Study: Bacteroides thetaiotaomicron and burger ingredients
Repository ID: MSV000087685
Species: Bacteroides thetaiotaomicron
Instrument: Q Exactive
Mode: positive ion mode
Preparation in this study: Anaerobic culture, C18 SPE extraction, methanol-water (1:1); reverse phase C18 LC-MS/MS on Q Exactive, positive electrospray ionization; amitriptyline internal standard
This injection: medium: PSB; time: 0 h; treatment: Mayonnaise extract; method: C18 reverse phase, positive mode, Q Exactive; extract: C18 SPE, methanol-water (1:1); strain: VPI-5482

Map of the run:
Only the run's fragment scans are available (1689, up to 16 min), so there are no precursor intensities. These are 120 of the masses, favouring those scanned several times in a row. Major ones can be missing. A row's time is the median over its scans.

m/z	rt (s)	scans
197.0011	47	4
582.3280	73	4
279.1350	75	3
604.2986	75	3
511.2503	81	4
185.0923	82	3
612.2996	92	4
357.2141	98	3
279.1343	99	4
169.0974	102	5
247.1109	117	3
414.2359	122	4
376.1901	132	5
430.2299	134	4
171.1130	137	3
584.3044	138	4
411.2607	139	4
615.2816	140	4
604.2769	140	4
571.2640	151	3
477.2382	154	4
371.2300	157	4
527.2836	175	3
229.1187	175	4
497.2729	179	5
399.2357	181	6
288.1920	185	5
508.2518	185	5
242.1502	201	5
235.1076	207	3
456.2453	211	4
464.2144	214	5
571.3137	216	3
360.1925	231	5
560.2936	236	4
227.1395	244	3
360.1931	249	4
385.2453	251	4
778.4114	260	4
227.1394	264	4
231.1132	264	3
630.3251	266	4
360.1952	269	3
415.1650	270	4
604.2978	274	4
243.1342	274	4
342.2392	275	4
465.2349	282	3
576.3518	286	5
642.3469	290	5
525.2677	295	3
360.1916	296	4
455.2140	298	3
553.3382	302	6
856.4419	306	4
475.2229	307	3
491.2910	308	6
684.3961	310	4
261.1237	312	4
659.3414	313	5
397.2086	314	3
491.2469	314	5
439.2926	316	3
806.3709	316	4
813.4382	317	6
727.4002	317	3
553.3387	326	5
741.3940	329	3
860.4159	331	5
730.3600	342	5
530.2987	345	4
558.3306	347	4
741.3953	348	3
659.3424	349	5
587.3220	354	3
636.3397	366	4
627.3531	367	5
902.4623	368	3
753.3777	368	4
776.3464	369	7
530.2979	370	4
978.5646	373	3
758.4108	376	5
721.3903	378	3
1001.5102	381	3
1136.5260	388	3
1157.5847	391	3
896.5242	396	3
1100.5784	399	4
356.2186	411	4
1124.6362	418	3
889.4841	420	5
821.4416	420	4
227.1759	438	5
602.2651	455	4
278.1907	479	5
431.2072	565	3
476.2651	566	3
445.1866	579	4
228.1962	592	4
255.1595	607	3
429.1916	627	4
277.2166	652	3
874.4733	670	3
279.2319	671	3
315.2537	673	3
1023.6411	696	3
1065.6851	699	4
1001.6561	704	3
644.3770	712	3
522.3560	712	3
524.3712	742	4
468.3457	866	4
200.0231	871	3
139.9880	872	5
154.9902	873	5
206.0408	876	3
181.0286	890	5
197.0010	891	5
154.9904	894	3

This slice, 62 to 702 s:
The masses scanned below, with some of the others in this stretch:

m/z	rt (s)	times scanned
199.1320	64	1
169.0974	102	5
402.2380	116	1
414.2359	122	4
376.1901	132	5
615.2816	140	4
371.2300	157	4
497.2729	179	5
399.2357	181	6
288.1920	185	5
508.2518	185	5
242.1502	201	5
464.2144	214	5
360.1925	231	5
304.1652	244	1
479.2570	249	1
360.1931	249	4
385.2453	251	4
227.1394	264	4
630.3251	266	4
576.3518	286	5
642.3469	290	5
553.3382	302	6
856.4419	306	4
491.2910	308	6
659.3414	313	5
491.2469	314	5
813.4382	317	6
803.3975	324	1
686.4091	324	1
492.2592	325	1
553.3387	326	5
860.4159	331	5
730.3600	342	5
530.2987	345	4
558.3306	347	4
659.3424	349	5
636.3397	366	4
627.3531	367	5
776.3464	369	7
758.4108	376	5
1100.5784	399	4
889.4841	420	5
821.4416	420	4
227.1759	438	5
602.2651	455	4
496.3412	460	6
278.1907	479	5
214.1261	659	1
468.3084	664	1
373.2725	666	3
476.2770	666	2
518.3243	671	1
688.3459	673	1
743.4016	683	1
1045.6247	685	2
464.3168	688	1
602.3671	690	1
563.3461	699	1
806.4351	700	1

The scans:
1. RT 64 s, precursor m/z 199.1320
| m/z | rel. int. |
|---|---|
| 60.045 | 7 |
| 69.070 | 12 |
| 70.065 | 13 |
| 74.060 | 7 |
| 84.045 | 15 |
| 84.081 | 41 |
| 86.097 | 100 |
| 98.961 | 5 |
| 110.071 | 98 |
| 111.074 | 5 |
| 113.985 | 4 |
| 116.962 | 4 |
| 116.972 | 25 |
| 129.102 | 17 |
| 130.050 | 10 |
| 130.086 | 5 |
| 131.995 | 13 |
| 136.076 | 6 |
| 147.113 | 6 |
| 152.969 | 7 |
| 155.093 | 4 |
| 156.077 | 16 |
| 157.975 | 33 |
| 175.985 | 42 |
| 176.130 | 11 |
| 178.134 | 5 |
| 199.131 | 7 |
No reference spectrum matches. No formula scored well. Fragments with one fitting formula: 156.077 C6H10N3O2+, 129.102 C6H13N2O+, 110.071 C5H8N3+, 69.070 C5H9+. Possible markers: 110.071 (histidine immonium).

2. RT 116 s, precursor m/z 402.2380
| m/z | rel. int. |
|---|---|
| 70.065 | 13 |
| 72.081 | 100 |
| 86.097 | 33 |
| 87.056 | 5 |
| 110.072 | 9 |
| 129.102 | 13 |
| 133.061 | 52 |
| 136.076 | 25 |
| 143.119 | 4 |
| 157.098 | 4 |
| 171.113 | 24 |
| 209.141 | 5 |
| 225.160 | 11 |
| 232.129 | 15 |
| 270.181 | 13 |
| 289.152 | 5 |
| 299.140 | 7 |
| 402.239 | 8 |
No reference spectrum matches. Candidate ion formulas, none certain: C22H32N3O4+, score 0.30. Fragments with one fitting formula: 171.113 C8H15N2O2+, 136.076 C8H10NO+, 86.097 C5H12N+, 72.081 C4H10N+, 70.065 C4H8N+. Possible markers: 136.076 (tyrosine immonium), 86.097 (leucine or isoleucine immonium).

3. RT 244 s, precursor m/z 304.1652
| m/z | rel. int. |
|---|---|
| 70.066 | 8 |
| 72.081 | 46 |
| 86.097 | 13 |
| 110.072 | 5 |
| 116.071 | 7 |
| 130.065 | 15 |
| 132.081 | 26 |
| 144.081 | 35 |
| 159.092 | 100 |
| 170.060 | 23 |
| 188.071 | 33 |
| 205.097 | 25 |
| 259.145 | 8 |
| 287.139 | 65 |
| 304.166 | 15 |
Fragments: 287.139 C16H19N2O3+, 188.071 C11H10NO2+, 159.092 C10H11N2+, 144.081 C10H10N+, 132.081 C9H10N+, 72.081 C4H10N+. [M+H]+ of C16H21N3O3; probably Val-trp, CC(C)C(N)C(=O)NC(Cc1c[nH]c2ccccc12)C(=O)O or a near isomer. Class: Carboxylic acids and derivatives.

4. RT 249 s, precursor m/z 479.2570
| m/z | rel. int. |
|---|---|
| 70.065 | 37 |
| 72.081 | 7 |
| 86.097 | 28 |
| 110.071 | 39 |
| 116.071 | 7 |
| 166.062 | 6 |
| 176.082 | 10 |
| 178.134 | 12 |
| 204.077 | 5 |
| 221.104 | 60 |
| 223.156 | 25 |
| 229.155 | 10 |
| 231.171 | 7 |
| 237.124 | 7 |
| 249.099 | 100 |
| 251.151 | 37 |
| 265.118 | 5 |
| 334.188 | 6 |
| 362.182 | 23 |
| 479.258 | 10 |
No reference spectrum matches. No formula scored well. Fragments with one fitting formula: 116.071 C5H10NO2+, 110.071 C5H8N3+, 86.097 C5H12N+, 72.081 C4H10N+, 70.065 C4H8N+. Possible markers: 110.071 (histidine immonium), 86.097 (leucine or isoleucine immonium), 70.065 (proline immonium).

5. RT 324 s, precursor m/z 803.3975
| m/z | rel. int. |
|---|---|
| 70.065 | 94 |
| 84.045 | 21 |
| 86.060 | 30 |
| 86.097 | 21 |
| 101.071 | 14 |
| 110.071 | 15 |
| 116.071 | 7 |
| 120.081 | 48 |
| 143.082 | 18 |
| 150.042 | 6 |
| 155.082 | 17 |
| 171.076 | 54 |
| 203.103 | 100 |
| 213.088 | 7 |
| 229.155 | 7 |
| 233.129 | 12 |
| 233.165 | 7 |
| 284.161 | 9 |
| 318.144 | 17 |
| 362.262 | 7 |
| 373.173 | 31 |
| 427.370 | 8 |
Fragments: 203.103 C8H15N2O4+, 70.065 C4H8N+. Likely formula C37H54N8O12 ([M+H]+, ion C37H55N8O12+). Class: Polypeptides.

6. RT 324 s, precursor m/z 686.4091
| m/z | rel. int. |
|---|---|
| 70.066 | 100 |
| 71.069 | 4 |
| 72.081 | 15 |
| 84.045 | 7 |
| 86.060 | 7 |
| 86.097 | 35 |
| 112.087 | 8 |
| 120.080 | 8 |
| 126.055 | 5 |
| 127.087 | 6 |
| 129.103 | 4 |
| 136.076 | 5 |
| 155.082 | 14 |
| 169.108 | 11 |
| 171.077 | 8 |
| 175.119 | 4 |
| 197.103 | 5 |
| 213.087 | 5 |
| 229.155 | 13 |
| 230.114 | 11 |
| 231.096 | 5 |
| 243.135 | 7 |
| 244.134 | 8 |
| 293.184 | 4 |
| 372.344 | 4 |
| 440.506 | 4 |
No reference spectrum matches. No formula scored well. Fragments with one fitting formula: 169.108 C7H13N4O+, 155.082 C7H11N2O2+, 86.097 C5H12N+, 72.081 C4H10N+, 70.066 C4H8N+. Possible markers: 86.097 (leucine or isoleucine immonium), 70.066 (proline immonium).

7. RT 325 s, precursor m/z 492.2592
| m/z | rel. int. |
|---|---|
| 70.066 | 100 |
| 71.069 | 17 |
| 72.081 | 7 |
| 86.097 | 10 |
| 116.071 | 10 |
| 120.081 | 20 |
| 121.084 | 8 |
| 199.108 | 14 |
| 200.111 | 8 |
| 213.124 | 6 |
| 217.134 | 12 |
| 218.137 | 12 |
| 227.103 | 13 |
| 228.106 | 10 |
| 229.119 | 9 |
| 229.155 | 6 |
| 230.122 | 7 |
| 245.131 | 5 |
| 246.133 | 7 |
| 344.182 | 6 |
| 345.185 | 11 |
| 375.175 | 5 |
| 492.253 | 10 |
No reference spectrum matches. No formula scored well. Fragments with one fitting formula: 120.081 C8H10N+, 116.071 C5H10NO2+, 86.097 C5H12N+, 72.081 C4H10N+, 70.066 C4H8N+. Possible markers: 120.081 (phenylalanine immonium), 70.066 (proline immonium).

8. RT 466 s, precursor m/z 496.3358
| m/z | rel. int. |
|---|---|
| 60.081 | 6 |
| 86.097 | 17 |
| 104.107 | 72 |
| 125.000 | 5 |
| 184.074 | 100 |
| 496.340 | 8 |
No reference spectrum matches. No formula scored well. Fragments with one fitting formula: 104.107 C5H14NO+, 86.097 C5H12N+, 60.081 C3H10N+. Possible markers: 104.107 (choline).

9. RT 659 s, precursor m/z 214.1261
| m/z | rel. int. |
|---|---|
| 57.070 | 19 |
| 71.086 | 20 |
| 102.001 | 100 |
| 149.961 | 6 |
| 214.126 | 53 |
C11H19NOS, seen as [M+H]+; assigned to Octhilinone, CCCCCCCCn1sccc1=O.
Chance of each structure for C11H19NOS [M+H]+: Octhilinone, CCCCCCCCn1sccc1=O, p=97% | none of these, p=3%

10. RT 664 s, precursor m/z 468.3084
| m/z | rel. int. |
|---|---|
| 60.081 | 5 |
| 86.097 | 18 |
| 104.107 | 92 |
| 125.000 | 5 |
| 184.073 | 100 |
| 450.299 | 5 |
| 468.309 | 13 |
Fragment formulas: 450.299 C22H45NO6P+, 184.073 C5H15NO4P+, 125.000 C2H6O4P+, 104.107 C5H14NO+, 86.097 C5H12N+, 60.081 C3H10N+. [M+H]+ of LPC 14:0, C22H46NO7P (rule-based lipid annotation). The spectrum gives chain length, not branching or attachment site.

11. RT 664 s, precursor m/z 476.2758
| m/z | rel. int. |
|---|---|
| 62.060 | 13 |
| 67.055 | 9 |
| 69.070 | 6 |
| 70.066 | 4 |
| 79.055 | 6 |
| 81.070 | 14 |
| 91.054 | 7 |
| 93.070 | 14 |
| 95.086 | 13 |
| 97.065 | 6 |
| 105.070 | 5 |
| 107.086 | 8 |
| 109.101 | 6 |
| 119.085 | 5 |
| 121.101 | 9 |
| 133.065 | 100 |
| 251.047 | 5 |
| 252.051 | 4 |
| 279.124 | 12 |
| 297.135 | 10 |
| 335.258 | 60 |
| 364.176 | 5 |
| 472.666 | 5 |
Assigned product ions: 335.258 C21H35O3+, 133.065 C9H9O+, 93.070 C7H9+, 81.070 C6H9+. Level 3: LPE 18:3 | C23H42NO7P | [M+H]+.

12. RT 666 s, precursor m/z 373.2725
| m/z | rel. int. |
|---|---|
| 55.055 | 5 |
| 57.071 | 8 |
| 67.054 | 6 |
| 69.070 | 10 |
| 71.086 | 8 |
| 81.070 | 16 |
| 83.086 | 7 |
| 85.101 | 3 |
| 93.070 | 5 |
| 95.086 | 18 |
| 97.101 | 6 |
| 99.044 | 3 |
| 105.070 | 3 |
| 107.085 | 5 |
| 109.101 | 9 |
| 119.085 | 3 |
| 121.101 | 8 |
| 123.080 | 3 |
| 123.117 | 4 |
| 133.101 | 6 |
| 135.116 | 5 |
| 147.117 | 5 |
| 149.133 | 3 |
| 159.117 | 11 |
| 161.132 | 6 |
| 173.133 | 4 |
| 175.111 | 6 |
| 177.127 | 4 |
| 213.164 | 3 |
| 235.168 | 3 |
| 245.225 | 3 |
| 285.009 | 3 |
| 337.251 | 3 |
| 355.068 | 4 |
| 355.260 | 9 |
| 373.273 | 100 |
Assigned product ions: 159.117 C12H15+, 109.101 C8H13+, 95.086 C7H11+, 81.070 C6H9+, 69.070 C5H9+, 57.071 C4H9+. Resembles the [M+H]+ spectrum of FA 18:2;O (m/z 297.2424); the precursor differs by +C6H4. So [M+H]+ of C24H36O3. The link is tentative.

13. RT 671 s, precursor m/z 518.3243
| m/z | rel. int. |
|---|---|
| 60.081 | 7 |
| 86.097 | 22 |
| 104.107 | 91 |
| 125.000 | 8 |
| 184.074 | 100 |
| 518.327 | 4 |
Peaks explained: 184.074 C5H15NO4P+, 104.107 C5H14NO+, 86.097 C5H12N+. Lipid: LPC 18:3 (C26H48NO7P, [M+H]+).

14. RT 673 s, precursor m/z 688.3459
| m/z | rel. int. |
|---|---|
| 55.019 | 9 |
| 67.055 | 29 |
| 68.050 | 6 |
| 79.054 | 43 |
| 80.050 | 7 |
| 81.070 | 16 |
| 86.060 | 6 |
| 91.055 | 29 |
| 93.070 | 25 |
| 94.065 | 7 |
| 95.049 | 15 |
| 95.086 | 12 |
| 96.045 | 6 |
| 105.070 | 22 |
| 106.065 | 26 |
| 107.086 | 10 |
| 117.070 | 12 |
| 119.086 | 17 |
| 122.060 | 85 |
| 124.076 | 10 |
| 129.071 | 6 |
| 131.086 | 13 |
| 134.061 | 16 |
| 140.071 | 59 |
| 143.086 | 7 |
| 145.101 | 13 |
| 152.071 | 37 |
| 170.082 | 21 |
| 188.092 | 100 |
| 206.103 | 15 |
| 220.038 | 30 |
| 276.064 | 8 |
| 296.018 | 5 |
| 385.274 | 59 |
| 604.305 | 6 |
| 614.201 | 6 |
Fragments: 385.274 C25H37O3+, 188.092 C8H14NO4+, 140.071 C7H10NO2+, 122.060 C7H8NO+. Tentatively CCC=CCC=CCC=CCC=CCC=CCC=CCCC(=O)OC(CO)COP(=O)(O)OCCNCC1(O)OCC(O)C(O)C1O or a related isomer (C33H54NO12P, [M+H]+).

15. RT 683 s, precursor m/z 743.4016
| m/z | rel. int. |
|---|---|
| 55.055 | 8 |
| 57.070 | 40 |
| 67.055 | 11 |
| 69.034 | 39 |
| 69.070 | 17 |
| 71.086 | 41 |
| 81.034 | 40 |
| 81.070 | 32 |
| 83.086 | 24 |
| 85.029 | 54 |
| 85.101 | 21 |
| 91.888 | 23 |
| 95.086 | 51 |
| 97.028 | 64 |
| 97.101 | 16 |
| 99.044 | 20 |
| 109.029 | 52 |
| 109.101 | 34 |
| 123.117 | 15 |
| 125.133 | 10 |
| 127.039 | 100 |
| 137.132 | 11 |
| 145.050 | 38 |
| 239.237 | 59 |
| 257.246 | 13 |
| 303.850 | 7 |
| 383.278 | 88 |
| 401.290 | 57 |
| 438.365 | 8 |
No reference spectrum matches. Candidate ion formulas, none certain: C41H59O12+, score 0.68. The first would be C41H58O12 as [M+H]+. Assuming C41H59O12+: fragment formulas: 383.278 C22H39O5+, 127.039 C6H7O3+, 97.028 C5H5O2+.

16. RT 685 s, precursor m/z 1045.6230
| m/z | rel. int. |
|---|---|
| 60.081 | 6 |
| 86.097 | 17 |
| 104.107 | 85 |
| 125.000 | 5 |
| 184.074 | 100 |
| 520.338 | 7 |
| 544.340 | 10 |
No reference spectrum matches. No formula scored well. Fragments with one fitting formula: 104.107 C5H14NO+, 86.097 C5H12N+, 60.081 C3H10N+. Possible markers: 104.107 (choline).

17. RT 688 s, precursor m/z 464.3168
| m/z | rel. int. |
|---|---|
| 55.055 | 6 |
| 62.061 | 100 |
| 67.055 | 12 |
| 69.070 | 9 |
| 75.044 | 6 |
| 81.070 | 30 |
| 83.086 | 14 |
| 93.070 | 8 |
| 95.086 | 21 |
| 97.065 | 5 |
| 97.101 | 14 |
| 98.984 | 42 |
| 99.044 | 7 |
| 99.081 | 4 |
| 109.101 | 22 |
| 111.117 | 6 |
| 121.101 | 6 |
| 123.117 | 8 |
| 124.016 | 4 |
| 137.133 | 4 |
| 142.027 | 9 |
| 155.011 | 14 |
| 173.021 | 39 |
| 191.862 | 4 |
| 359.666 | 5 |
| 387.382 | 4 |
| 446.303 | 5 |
A weak lead: LPE O-18:2, C23H46NO6P, [M+H]+.

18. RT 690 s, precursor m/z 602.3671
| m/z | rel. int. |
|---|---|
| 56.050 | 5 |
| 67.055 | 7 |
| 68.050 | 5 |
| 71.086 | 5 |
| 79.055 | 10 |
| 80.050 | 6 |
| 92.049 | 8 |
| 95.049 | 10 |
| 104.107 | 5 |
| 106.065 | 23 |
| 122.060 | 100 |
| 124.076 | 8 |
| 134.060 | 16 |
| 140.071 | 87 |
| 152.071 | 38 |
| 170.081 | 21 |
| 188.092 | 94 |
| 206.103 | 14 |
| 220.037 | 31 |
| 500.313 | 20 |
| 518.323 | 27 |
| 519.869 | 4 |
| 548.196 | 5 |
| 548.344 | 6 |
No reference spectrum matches. Candidate ion formulas, none certain: C27H57NO11P+, score 0.16; C32H53NNaO8+, score 0.10. Fragments with one fitting formula: 170.081 C8H12NO3+, 152.071 C8H10NO2+, 140.071 C7H10NO2+, 122.060 C7H8NO+, 106.065 C7H8N+.

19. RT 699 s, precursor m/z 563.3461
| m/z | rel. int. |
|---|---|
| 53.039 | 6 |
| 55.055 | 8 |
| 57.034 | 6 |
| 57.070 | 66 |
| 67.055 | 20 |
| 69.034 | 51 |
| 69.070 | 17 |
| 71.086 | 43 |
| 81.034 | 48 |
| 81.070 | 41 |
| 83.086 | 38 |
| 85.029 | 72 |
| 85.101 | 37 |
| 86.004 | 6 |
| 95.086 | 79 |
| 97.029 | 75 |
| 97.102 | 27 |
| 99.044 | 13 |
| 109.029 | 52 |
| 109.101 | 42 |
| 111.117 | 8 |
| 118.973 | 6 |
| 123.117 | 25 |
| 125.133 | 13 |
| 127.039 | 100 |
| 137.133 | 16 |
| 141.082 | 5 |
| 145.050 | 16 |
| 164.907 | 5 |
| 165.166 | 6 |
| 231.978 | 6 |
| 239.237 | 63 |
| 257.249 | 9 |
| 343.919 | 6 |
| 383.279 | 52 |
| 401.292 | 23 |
Tentative composition C28H51O11+. This scan alone may not settle the call.

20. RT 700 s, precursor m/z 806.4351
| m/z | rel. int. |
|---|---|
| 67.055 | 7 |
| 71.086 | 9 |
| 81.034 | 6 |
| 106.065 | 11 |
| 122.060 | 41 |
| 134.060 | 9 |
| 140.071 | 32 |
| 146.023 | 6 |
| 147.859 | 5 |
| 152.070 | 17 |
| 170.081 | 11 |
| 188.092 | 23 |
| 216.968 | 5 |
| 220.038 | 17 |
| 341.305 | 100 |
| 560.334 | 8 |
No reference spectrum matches. No formula scored well. Fragments with one fitting formula: 170.081 C8H12NO3+, 140.071 C7H10NO2+, 122.060 C7H8NO+, 106.065 C7H8N+, 71.086 C5H11+.

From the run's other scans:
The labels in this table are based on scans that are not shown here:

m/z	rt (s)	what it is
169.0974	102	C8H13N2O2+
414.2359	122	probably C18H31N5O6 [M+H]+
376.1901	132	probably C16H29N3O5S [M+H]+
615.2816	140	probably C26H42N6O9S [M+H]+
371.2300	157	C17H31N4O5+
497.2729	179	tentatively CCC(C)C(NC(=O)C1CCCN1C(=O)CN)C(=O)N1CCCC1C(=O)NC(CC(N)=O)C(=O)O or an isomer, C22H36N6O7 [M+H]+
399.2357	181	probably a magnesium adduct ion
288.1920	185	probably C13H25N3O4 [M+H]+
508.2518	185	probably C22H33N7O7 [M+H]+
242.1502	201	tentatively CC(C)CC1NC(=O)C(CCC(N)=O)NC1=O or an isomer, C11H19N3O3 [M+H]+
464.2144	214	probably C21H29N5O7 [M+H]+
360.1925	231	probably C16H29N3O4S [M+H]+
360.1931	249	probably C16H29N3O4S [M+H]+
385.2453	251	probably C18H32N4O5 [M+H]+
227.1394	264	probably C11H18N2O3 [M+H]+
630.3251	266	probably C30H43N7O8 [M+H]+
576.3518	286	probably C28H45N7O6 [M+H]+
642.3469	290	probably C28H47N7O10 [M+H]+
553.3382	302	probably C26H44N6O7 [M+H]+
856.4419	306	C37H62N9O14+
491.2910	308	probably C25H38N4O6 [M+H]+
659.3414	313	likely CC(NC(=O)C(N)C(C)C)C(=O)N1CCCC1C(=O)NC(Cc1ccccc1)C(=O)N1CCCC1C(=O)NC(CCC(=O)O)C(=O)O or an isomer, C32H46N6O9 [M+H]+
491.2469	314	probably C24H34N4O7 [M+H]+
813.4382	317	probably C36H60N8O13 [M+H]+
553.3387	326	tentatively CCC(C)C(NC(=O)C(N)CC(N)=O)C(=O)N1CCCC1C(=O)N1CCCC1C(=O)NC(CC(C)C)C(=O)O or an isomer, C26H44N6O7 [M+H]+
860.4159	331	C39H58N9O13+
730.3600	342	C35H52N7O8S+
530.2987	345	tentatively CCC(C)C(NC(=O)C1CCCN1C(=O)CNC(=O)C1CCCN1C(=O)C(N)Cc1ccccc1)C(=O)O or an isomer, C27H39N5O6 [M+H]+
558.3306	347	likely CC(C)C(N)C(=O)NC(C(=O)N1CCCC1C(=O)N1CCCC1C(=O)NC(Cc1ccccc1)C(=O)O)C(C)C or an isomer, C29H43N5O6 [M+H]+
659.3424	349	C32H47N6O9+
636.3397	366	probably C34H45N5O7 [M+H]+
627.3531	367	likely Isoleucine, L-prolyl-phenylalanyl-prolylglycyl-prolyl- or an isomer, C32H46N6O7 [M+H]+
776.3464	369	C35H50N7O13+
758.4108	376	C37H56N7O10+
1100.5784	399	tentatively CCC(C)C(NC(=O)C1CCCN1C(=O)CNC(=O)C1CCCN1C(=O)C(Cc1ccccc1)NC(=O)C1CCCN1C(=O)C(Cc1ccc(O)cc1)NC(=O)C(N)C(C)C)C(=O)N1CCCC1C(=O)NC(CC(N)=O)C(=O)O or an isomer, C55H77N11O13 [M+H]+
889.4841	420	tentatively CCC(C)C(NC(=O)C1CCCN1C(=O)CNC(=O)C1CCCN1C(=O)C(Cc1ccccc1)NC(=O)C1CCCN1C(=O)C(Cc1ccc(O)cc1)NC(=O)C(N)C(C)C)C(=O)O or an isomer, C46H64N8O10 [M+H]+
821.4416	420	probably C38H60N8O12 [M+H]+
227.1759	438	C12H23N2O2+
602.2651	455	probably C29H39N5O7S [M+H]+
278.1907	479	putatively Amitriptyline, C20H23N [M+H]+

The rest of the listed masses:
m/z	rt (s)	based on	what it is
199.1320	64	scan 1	unknown
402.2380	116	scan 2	unknown
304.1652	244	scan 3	likely Val-trp or an isomer, C16H21N3O3 [M+H]+
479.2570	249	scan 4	unknown
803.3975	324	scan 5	probably C37H54N8O12 [M+H]+
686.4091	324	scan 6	unknown
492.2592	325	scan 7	unknown
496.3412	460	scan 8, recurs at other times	unknown (perhaps background, or a peak's tail)
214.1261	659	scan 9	Octhilinone, C11H19NOS [M+H]+, usually a lab contaminant
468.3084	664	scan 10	LPC 14:0, C22H46NO7P [M+H]+
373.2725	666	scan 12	probably C24H36O3 [M+H]+
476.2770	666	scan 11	LPE 18:3, C23H42NO7P [M+H]+
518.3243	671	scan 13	LPC 18:3, C26H48NO7P [M+H]+
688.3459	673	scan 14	tentatively CCC=CCC=CCC=CCC=CCC=CCC=CCCC(=O)OC(CO)COP(=O)(O)OCCNCC1(O)OCC(O)C(O)C1O or an isomer, C33H54NO12P [M+H]+
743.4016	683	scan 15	unknown
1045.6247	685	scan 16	unknown
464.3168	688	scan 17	tentatively LPE O-18:2, C23H46NO6P [M+H]+
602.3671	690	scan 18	unknown
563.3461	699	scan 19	tentatively C28H51O11+
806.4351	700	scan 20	unknown